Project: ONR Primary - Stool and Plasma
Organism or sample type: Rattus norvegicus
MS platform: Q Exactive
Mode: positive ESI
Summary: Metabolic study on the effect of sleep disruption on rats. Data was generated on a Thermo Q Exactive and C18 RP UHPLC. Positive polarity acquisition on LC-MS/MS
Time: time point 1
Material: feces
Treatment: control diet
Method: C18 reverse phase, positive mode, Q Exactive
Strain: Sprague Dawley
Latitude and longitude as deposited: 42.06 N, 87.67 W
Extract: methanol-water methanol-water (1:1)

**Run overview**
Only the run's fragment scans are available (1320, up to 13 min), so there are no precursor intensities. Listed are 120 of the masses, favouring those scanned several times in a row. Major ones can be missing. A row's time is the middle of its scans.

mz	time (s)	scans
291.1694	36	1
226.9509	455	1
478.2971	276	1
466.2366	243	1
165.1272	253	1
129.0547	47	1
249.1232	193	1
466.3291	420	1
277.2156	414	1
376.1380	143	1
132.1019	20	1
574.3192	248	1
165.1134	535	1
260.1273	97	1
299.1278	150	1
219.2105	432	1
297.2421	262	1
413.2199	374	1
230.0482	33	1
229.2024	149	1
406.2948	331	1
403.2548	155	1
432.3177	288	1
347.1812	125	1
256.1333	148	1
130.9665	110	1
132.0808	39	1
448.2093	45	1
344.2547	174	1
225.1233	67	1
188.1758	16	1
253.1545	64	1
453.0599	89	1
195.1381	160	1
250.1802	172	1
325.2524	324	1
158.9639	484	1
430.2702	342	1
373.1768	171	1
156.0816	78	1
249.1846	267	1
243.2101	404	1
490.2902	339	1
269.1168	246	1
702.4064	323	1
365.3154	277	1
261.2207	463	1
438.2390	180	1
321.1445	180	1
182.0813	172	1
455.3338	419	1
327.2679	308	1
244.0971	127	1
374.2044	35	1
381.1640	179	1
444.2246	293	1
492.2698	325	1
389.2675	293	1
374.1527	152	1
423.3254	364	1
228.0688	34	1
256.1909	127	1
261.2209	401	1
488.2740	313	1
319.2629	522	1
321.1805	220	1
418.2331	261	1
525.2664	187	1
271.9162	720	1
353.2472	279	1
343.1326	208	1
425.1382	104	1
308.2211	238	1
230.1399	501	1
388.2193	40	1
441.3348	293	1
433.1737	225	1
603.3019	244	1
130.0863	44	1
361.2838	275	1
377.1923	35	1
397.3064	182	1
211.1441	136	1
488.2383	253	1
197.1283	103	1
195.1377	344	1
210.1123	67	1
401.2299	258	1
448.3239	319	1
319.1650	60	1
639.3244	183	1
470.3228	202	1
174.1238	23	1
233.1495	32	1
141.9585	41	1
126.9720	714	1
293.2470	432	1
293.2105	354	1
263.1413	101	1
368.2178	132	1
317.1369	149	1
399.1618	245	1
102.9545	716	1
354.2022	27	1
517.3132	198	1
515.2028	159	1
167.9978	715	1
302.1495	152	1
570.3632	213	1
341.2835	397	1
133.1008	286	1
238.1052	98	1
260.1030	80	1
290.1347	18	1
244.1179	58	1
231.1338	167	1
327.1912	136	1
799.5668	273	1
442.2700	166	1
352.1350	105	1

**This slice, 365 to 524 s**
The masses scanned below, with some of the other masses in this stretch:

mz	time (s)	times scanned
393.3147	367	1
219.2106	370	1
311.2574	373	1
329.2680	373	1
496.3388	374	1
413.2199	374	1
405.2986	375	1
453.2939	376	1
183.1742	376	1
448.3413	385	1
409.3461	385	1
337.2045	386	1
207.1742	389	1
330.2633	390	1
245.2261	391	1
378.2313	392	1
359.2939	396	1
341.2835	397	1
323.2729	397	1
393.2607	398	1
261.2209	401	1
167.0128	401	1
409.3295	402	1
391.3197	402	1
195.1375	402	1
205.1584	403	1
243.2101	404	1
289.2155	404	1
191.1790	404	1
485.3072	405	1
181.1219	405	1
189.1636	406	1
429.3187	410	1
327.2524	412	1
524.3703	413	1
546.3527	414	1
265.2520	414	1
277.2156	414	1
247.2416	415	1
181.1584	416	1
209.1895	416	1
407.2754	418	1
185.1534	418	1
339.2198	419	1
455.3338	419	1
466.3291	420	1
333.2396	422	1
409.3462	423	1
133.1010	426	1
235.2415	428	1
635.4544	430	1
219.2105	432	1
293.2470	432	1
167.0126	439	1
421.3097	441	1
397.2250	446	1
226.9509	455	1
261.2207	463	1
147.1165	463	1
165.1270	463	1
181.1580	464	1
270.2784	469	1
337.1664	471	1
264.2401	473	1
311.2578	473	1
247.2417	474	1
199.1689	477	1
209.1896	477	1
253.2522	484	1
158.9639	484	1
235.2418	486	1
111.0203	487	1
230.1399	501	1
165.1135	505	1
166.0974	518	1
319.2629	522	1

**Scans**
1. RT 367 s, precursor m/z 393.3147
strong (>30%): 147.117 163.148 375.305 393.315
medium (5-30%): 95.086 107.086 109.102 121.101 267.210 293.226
Ion formula C28H41O+; adduct and structure open. (p = 0.90).
Peaks:
  m/z 95.086 C7H11+
  m/z 107.086 C8H11+
  m/z 109.102 C8H13+
  m/z 121.101 C9H13+
  m/z 147.117 C11H15+
  m/z 163.148 C12H19+
  m/z 267.210 C20H27+
  m/z 293.226 C22H29+
  m/z 375.305 C28H39+ (H2O lost)
  m/z 393.315 C28H41O+ precursor

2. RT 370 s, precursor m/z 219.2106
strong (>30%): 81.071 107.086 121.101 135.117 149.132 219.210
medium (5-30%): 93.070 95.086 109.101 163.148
Ion formula C16H27+; adduct and structure open. (p = 1.00).
Peaks:
  m/z 81.071 C6H9+
  m/z 93.070 C7H9+
  m/z 95.086 C7H11+
  m/z 107.086 C8H11+
  m/z 109.101 C8H13+
  m/z 121.101 C9H13+ (C7H14 lost)
  m/z 135.117 C10H15+ (C6H12 lost)
  m/z 149.132 C11H17+ (C5H10 lost)
  m/z 163.148 C12H19+ (C4H8 lost)
  m/z 219.210 C16H27+ precursor

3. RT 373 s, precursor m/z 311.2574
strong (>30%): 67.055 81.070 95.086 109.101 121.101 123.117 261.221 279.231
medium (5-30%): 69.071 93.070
Ion formula C19H35O3+; adduct and structure open. (p = 1.00).
Peaks:
  m/z 67.055 C5H7+
  m/z 69.071 C5H9+
  m/z 81.070 C6H9+
  m/z 93.070 C7H9+
  m/z 95.086 C7H11+
  m/z 109.101 C8H13+
  m/z 121.101 C9H13+
  m/z 123.117 C9H15+
  m/z 261.221 C18H29O+
  m/z 279.231 C18H31O2+ (CH4O lost)

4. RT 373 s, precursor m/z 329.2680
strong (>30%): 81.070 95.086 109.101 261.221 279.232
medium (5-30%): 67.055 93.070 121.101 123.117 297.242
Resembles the [M+H-H2O]+ spectrum of FA 18:1;O methyl ester (m/z 295.2632); the precursor differs by +H2O2. Ion formula C19H37O4+. Suggests two hydroxyls across a double bond. The formula is firmer than the structure.
Peaks:
  m/z 67.055 C5H7+
  m/z 81.070 C6H9+
  m/z 93.070 C7H9+
  m/z 95.086 C7H11+
  m/z 109.101 C8H13+
  m/z 121.101 C9H13+
  m/z 123.117 C9H15+
  m/z 279.232 C18H31O2+
  m/z 297.242 C18H33O3+ (CH4O lost)

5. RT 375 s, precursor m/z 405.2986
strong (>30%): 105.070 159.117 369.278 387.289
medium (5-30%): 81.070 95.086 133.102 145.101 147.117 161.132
Level 3: C25H40O4 | [M+H]+ | COC(=O)CCC(C)C1CCC2C3CC(=O)C4CC(O)CCC4(C)C3CCC12C or isomer.
Peaks:
  m/z 81.070 C6H9+
  m/z 95.086 C7H11+
  m/z 105.070 C8H9+
  m/z 133.102 C10H13+
  m/z 145.101 C11H13+
  m/z 147.117 C11H15+
  m/z 159.117 C12H15+
  m/z 161.132 C12H17+
  m/z 369.278 C25H37O2+ (2 H2O lost)
  m/z 387.289 C25H39O3+ (H2O lost)

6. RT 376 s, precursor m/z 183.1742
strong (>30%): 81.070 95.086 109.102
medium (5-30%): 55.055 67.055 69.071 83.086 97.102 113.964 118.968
Ion formula C12H23O+; adduct and structure open. (p = 1.00).
Ranked candidates for C12H22O [M+H]+:
  0.05 dodec-6-en-2-one, CCCCCC=CCCCC(C)=O
  0.95 something else
Peaks:
  m/z 55.055 C4H7+
  m/z 67.055 C5H7+
  m/z 69.071 C5H9+
  m/z 81.070 C6H9+
  m/z 83.086 C6H11+
  m/z 95.086 C7H11+ (C5H12O lost)
  m/z 97.102 C7H13+ (C5H10O lost)
  m/z 109.102 C8H13+ (C4H10O lost)

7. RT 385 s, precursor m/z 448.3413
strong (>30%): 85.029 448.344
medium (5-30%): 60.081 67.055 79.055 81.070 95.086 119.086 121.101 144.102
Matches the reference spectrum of CAR 20:4: C27H45NO4, ion [M+H]+.
Peaks:
  m/z 60.081 C3H10N+
  m/z 67.055 C5H7+
  m/z 79.055 C6H7+
  m/z 81.070 C6H9+
  m/z 85.029 C4H5O2+
  m/z 95.086 C7H11+
  m/z 119.086 C9H11+
  m/z 121.101 C9H13+
  m/z 144.102 C7H14NO2+
  m/z 448.344 C27H46NO4+ precursor

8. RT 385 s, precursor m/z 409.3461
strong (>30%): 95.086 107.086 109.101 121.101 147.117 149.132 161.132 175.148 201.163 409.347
Ion formula C29H45O+; adduct and structure open. (p = 1.00).
Peaks:
  m/z 95.086 C7H11+
  m/z 107.086 C8H11+
  m/z 109.101 C8H13+
  m/z 121.101 C9H13+
  m/z 147.117 C11H15+
  m/z 149.132 C11H17+
  m/z 161.132 C12H17+
  m/z 175.148 C13H19+
  m/z 201.163 C15H21+
  m/z 409.347 C29H45O+ precursor

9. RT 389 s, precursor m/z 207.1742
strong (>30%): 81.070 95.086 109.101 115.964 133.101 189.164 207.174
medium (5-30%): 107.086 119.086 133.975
Ion formula C14H23O+; adduct and structure open. (p = 1.00).
Peaks:
  m/z 81.070 C6H9+
  m/z 95.086 C7H11+
  m/z 107.086 C8H11+
  m/z 109.101 C8H13+ (C6H10O lost)
  m/z 119.086 C9H11+ (C5H12O lost)
  m/z 133.101 C10H13+ (C4H10O lost)
  m/z 189.164 C14H21+ (H2O lost)
  m/z 207.174 C14H23O+ precursor

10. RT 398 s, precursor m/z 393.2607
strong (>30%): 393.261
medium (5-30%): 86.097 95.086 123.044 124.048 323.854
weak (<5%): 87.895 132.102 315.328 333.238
Fragments with one fitting formula: 123.044 C7H7O2+, 95.086 C7H11+, 86.097 C5H12N+. Often a marker: 86.097 (leucine or isoleucine immonium); isomers are possible.

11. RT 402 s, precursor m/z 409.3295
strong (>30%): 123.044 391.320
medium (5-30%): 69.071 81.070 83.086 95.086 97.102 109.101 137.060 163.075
Ion C25H45O4+, likely [M+H]+ of C25H44O4; structure open. (p = 0.99). Likely class: Fatty Acyls.
Peaks:
  m/z 69.071 C5H9+
  m/z 81.070 C6H9+
  m/z 83.086 C6H11+
  m/z 95.086 C7H11+
  m/z 97.102 C7H13+
  m/z 109.101 C8H13+
  m/z 123.044 C7H7O2+
  m/z 137.060 C8H9O2+
  m/z 163.075 C10H11O2+
  m/z 391.320 C25H43O3+ (H2O lost)

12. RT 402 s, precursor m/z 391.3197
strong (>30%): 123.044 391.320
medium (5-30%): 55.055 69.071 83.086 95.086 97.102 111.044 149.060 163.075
Appears at about the same time as scan 11, and the two masses fit one molecule, C25H44O4, as [M+H]+ there and [M+H-H2O]+ here. That would make the ion C25H43O3+.
Peaks:
  m/z 55.055 C4H7+
  m/z 69.071 C5H9+
  m/z 83.086 C6H11+
  m/z 95.086 C7H11+
  m/z 97.102 C7H13+
  m/z 111.044 C6H7O2+
  m/z 123.044 C7H7O2+
  m/z 149.060 C9H9O2+
  m/z 163.075 C10H11O2+
  m/z 391.320 C25H43O3+ precursor

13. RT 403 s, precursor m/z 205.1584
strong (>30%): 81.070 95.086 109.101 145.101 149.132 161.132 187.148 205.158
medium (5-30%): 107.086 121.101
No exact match. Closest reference: 1-methyl-4-(6-methylhept-5-en-2-yl)-2,3-dioxabicyclo[2.2.2]oct-5-ene, CC(C)=CCCC(C)C12C=CC(C)(CC1)OO2 ([M+H-H2O]+ 219.1743), shifted by -14.0157 (-CH2). Ion formula C14H21O+. The link is tentative.
Peaks:
  m/z 81.070 C6H9+
  m/z 95.086 C7H11+
  m/z 107.086 C8H11+ (C6H10O lost)
  m/z 109.101 C8H13+ (C6H8O lost)
  m/z 121.101 C9H13+ (C5H8O lost)
  m/z 145.101 C11H13+ (C3H8O lost)
  m/z 149.132 C11H17+ (C3H4O lost)
  m/z 161.132 C12H17+ (C2H4O lost)
  m/z 187.148 C14H19+ (H2O lost)
  m/z 205.158 C14H21O+ precursor

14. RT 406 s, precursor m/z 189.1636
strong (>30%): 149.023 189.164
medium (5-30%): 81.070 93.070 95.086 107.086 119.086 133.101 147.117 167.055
Ion formula C14H21+; adduct and structure open. (p = 0.95).
Peaks:
  m/z 81.070 C6H9+
  m/z 93.070 C7H9+ (C7H12 lost)
  m/z 95.086 C7H11+ (C7H10 lost)
  m/z 107.086 C8H11+ (C6H10 lost)
  m/z 119.086 C9H11+ (C5H10 lost)
  m/z 133.101 C10H13+ (C4H8 lost)
  m/z 147.117 C11H15+ (C3H6 lost)
  m/z 189.164 C14H21+ precursor

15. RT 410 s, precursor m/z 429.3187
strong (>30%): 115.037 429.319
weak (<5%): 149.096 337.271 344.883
Ion C22H46NaO6+, likely [M+Na]+ of C22H46O6; structure open. (p = 0.96).
Peaks:
  m/z 115.037 C3H8NaO3+
  m/z 149.096 C10H13O+
  m/z 337.271 C19H38NaO3+ (C3H8O3 lost)
  m/z 429.319 C22H46NaO6+ precursor

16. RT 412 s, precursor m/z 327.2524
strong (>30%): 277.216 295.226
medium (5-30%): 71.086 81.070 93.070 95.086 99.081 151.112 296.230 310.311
Ion C19H35O4+, likely [M+H]+ of C19H34O4; structure open. (p = 0.97).
Peaks:
  m/z 71.086 C5H11+
  m/z 81.070 C6H9+
  m/z 93.070 C7H9+
  m/z 95.086 C7H11+
  m/z 99.081 C6H11O+
  m/z 151.112 C10H15O+
  m/z 277.216 C18H29O2+
  m/z 295.226 C18H31O3+ (CH4O lost)

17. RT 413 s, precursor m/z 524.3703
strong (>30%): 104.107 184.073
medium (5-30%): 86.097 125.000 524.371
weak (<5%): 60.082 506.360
LPC 18:0, C26H54NO7P, [M+H]+; lysophosphatidylcholine by its class-specific fragments. Branching and the place of the chain on the backbone are not determined.
Peaks:
  m/z 60.082 C3H10N+
  m/z 86.097 C5H12N+
  m/z 104.107 C5H14NO+
  m/z 125.000 C2H6O4P+
  m/z 184.073 C5H15NO4P+
  m/z 506.360 C26H53NO6P+ (H2O lost)
  m/z 524.371 C26H55NO7P+ precursor

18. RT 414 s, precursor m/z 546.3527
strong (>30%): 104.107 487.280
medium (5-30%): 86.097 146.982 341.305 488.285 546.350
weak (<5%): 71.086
Appears at about the same time as scan 17, and the two masses fit one molecule, C26H54NO7P, as [M+H]+ there and [M+Na]+ here. Lipid LPC 18:0 (C26H54NO7P, [M+Na]+), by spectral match.
Peaks:
  m/z 86.097 C5H12N+
  m/z 104.107 C5H14NO+
  m/z 146.982 C2H5NaO4P+
  m/z 341.305 C21H41O3+
  m/z 487.280 C23H45NaO7P+ (C3H9N lost)
  m/z 546.350 C26H54NNaO7P+ precursor

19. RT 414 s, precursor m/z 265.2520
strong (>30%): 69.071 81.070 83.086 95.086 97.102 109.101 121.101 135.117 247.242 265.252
Ion formula C18H33O+; adduct and structure open. (p = 1.00).
Peaks:
  m/z 69.071 C5H9+
  m/z 81.070 C6H9+
  m/z 83.086 C6H11+
  m/z 95.086 C7H11+
  m/z 97.102 C7H13+
  m/z 109.101 C8H13+
  m/z 121.101 C9H13+
  m/z 135.117 C10H15+
  m/z 247.242 C18H31+ (H2O lost)
  m/z 265.252 C18H33O+ precursor

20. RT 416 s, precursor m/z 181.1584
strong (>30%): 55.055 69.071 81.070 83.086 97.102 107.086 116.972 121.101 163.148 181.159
Ion formula C12H21O+; adduct and structure open. (p = 1.00).
Peaks:
  m/z 55.055 C4H7+
  m/z 69.071 C5H9+
  m/z 81.070 C6H9+
  m/z 83.086 C6H11+ (C6H10O lost)
  m/z 97.102 C7H13+ (C5H8O lost)
  m/z 107.086 C8H11+ (C4H10O lost)
  m/z 121.101 C9H13+ (C3H8O lost)
  m/z 163.148 C12H19+ (H2O lost)
  m/z 181.159 C12H21O+ precursor

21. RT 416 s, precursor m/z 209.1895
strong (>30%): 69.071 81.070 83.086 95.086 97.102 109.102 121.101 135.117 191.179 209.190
Ion formula C14H25O+; adduct and structure open. (p = 1.00). Likely class: Fatty Acyls.
Peaks:
  m/z 69.071 C5H9+
  m/z 81.070 C6H9+
  m/z 83.086 C6H11+
  m/z 95.086 C7H11+
  m/z 97.102 C7H13+
  m/z 109.102 C8H13+
  m/z 121.101 C9H13+ (C5H12O lost)
  m/z 135.117 C10H15+ (C4H10O lost)
  m/z 191.179 C14H23+ (H2O lost)
  m/z 209.190 C14H25O+ precursor

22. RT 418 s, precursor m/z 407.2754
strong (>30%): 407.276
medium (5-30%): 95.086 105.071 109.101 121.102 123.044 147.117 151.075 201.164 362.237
Fragments with one fitting formula: 147.117 C11H15+, 121.102 C9H13+, 109.101 C8H13+, 105.071 C8H9+, 95.086 C7H11+.

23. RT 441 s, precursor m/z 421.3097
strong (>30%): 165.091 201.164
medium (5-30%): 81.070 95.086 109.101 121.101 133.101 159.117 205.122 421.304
Best ion formula, uncertain: C29H41O2+. (p = 0.76).
Ranked candidates:
  0.19 CC(C)=CCCC(C)=CC=CC(C)=CC=CC1(C)CCc2c(C)c(O)c(C)c(C)c2O1 as [M+H]+
  0.05 COc1cc(C)c(OC)c(CC=C(C)CC(O)C=C(C)CCC=C(C)C(O)CC=C(C)C)c1 as [M+H-2H2O]+ (in silico)
  0.03 CC(=CCCC(C)=CCCC1(C)CCc2c(C)c(O)c(C)c(C)c2O1)CCC=C(CO)CO as [M+H-2H2O]+
  0.73 something else
Peaks:
  m/z 81.070 C6H9+
  m/z 95.086 C7H11+
  m/z 109.101 C8H13+
  m/z 121.101 C9H13+
  m/z 133.101 C10H13+
  m/z 159.117 C12H15+
  m/z 165.091 C10H13O2+
  m/z 201.164 C15H21+
  m/z 205.122 C13H17O2+

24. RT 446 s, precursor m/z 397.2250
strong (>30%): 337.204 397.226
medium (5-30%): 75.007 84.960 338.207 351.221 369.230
Formula candidates: C18H37O7S+, score 0.15. Mass differences fit CO to 369.230, CH2O2 to 351.221, C2H4O2 to 337.204. Fragments with one fitting formula: 75.007 C2H3O3+.

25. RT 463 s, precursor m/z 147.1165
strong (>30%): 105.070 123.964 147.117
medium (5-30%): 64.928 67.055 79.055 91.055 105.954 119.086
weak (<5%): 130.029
Best ion formula, uncertain: C11H15+.

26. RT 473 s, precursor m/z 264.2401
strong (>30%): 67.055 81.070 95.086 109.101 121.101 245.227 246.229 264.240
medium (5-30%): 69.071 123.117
A weak lead: FA 18:2, C18H32O2, [M+H-H2O]+. What was isolated is the M+1 isotope of that ion. (p = 0.50)

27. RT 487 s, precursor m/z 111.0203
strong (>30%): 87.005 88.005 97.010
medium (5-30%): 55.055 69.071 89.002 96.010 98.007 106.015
Unknown.

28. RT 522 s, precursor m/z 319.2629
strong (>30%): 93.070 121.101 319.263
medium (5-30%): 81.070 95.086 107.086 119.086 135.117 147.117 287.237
A weak lead: FA 20:3;O methyl ester, C21H36O3, [M+H-H2O]+. (p = 0.73).
Peaks:
  m/z 81.070 C6H9+
  m/z 93.070 C7H9+
  m/z 95.086 C7H11+
  m/z 107.086 C8H11+
  m/z 119.086 C9H11+
  m/z 121.101 C9H13+
  m/z 135.117 C10H15+
  m/z 147.117 C11H15+
  m/z 287.237 C20H31O+ (CH4O lost)
  m/z 319.263 C21H35O2+ precursor

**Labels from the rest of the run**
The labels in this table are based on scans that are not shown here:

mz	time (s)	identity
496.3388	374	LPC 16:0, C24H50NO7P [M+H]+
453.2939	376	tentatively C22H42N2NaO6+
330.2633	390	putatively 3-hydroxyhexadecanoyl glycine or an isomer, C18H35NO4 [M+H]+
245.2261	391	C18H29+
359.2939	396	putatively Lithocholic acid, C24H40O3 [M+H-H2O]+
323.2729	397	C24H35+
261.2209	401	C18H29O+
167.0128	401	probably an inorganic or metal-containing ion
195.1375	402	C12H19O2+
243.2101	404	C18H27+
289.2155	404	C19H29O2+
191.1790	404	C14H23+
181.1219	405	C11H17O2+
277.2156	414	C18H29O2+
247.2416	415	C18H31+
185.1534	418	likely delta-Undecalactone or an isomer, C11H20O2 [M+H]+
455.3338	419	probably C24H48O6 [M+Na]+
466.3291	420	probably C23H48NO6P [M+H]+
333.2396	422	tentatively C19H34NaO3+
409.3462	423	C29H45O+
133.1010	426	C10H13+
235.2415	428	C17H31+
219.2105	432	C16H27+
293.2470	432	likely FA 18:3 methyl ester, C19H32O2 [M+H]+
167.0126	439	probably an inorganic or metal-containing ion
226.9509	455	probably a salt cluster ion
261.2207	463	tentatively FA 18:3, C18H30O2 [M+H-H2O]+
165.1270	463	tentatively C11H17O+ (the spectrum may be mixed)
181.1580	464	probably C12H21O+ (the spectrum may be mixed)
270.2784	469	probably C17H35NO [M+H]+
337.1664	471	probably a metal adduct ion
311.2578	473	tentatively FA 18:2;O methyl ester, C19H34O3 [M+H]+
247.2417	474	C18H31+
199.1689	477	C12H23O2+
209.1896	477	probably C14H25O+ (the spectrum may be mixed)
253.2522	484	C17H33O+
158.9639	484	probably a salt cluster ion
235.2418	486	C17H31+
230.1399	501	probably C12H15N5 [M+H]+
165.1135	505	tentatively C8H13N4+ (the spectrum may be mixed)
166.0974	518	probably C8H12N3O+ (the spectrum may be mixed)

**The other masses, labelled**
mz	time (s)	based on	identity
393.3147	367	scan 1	C28H41O+
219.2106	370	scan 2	C16H27+
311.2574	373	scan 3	C19H35O3+
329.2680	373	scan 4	C19H37O4+
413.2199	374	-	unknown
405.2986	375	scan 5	tentatively COC(=O)CCC(C)C1CCC2C3CC(=O)C4CC(O)CCC4(C)C3CCC12C or an isomer, C25H40O4 [M+H]+
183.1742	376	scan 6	C12H23O+
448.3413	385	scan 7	putatively CAR 20:4, C27H45NO4 [M+H]+
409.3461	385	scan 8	C29H45O+
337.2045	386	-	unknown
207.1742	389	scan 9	C14H23O+
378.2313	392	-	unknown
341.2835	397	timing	probably [M+H-2H2O]+ of the molecule that gives 359.2939 (putatively Lithocholic acid)
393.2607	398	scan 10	unknown
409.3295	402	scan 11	probably C25H44O4 [M+H]+
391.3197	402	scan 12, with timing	probably [M+H-H2O]+ of the molecule that gives 409.3295 (C25H44O4)
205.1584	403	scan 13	C14H21O+
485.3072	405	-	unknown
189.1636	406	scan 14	C14H21+
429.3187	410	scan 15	probably C22H46O6 [M+Na]+
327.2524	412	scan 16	probably C19H34O4 [M+H]+
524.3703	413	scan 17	LPC 18:0, C26H54NO7P [M+H]+
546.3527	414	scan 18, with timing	probably [M+Na]+ of the molecule that gives 524.3703 (LPC 18:0)
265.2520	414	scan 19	C18H33O+
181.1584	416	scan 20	C12H21O+
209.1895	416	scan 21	C14H25O+
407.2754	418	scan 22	unknown
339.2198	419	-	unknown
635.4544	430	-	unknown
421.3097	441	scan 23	tentatively C29H41O2+
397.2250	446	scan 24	unknown
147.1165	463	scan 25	tentatively C11H15+
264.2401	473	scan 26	perhaps an isotope peak of C18H31O+
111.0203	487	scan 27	unknown
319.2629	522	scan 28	tentatively FA 20:3;O methyl ester, C21H36O3 [M+H-H2O]+

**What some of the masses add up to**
- At 396 s, 2 masses probably come from one molecule, putatively Lithocholic acid (C24H40O3): 359.2939 [M+H-H2O]+ and 341.2835 [M+H-2H2O]+.
- At 402 s, 2 masses probably come from one molecule, C25H44O4: 409.3295 [M+H]+ and 391.3197 [M+H-H2O]+.
- At 413 s, 2 masses probably come from one molecule, LPC 18:0 (C26H54NO7P): 524.3703 [M+H]+ and 546.3527 [M+Na]+.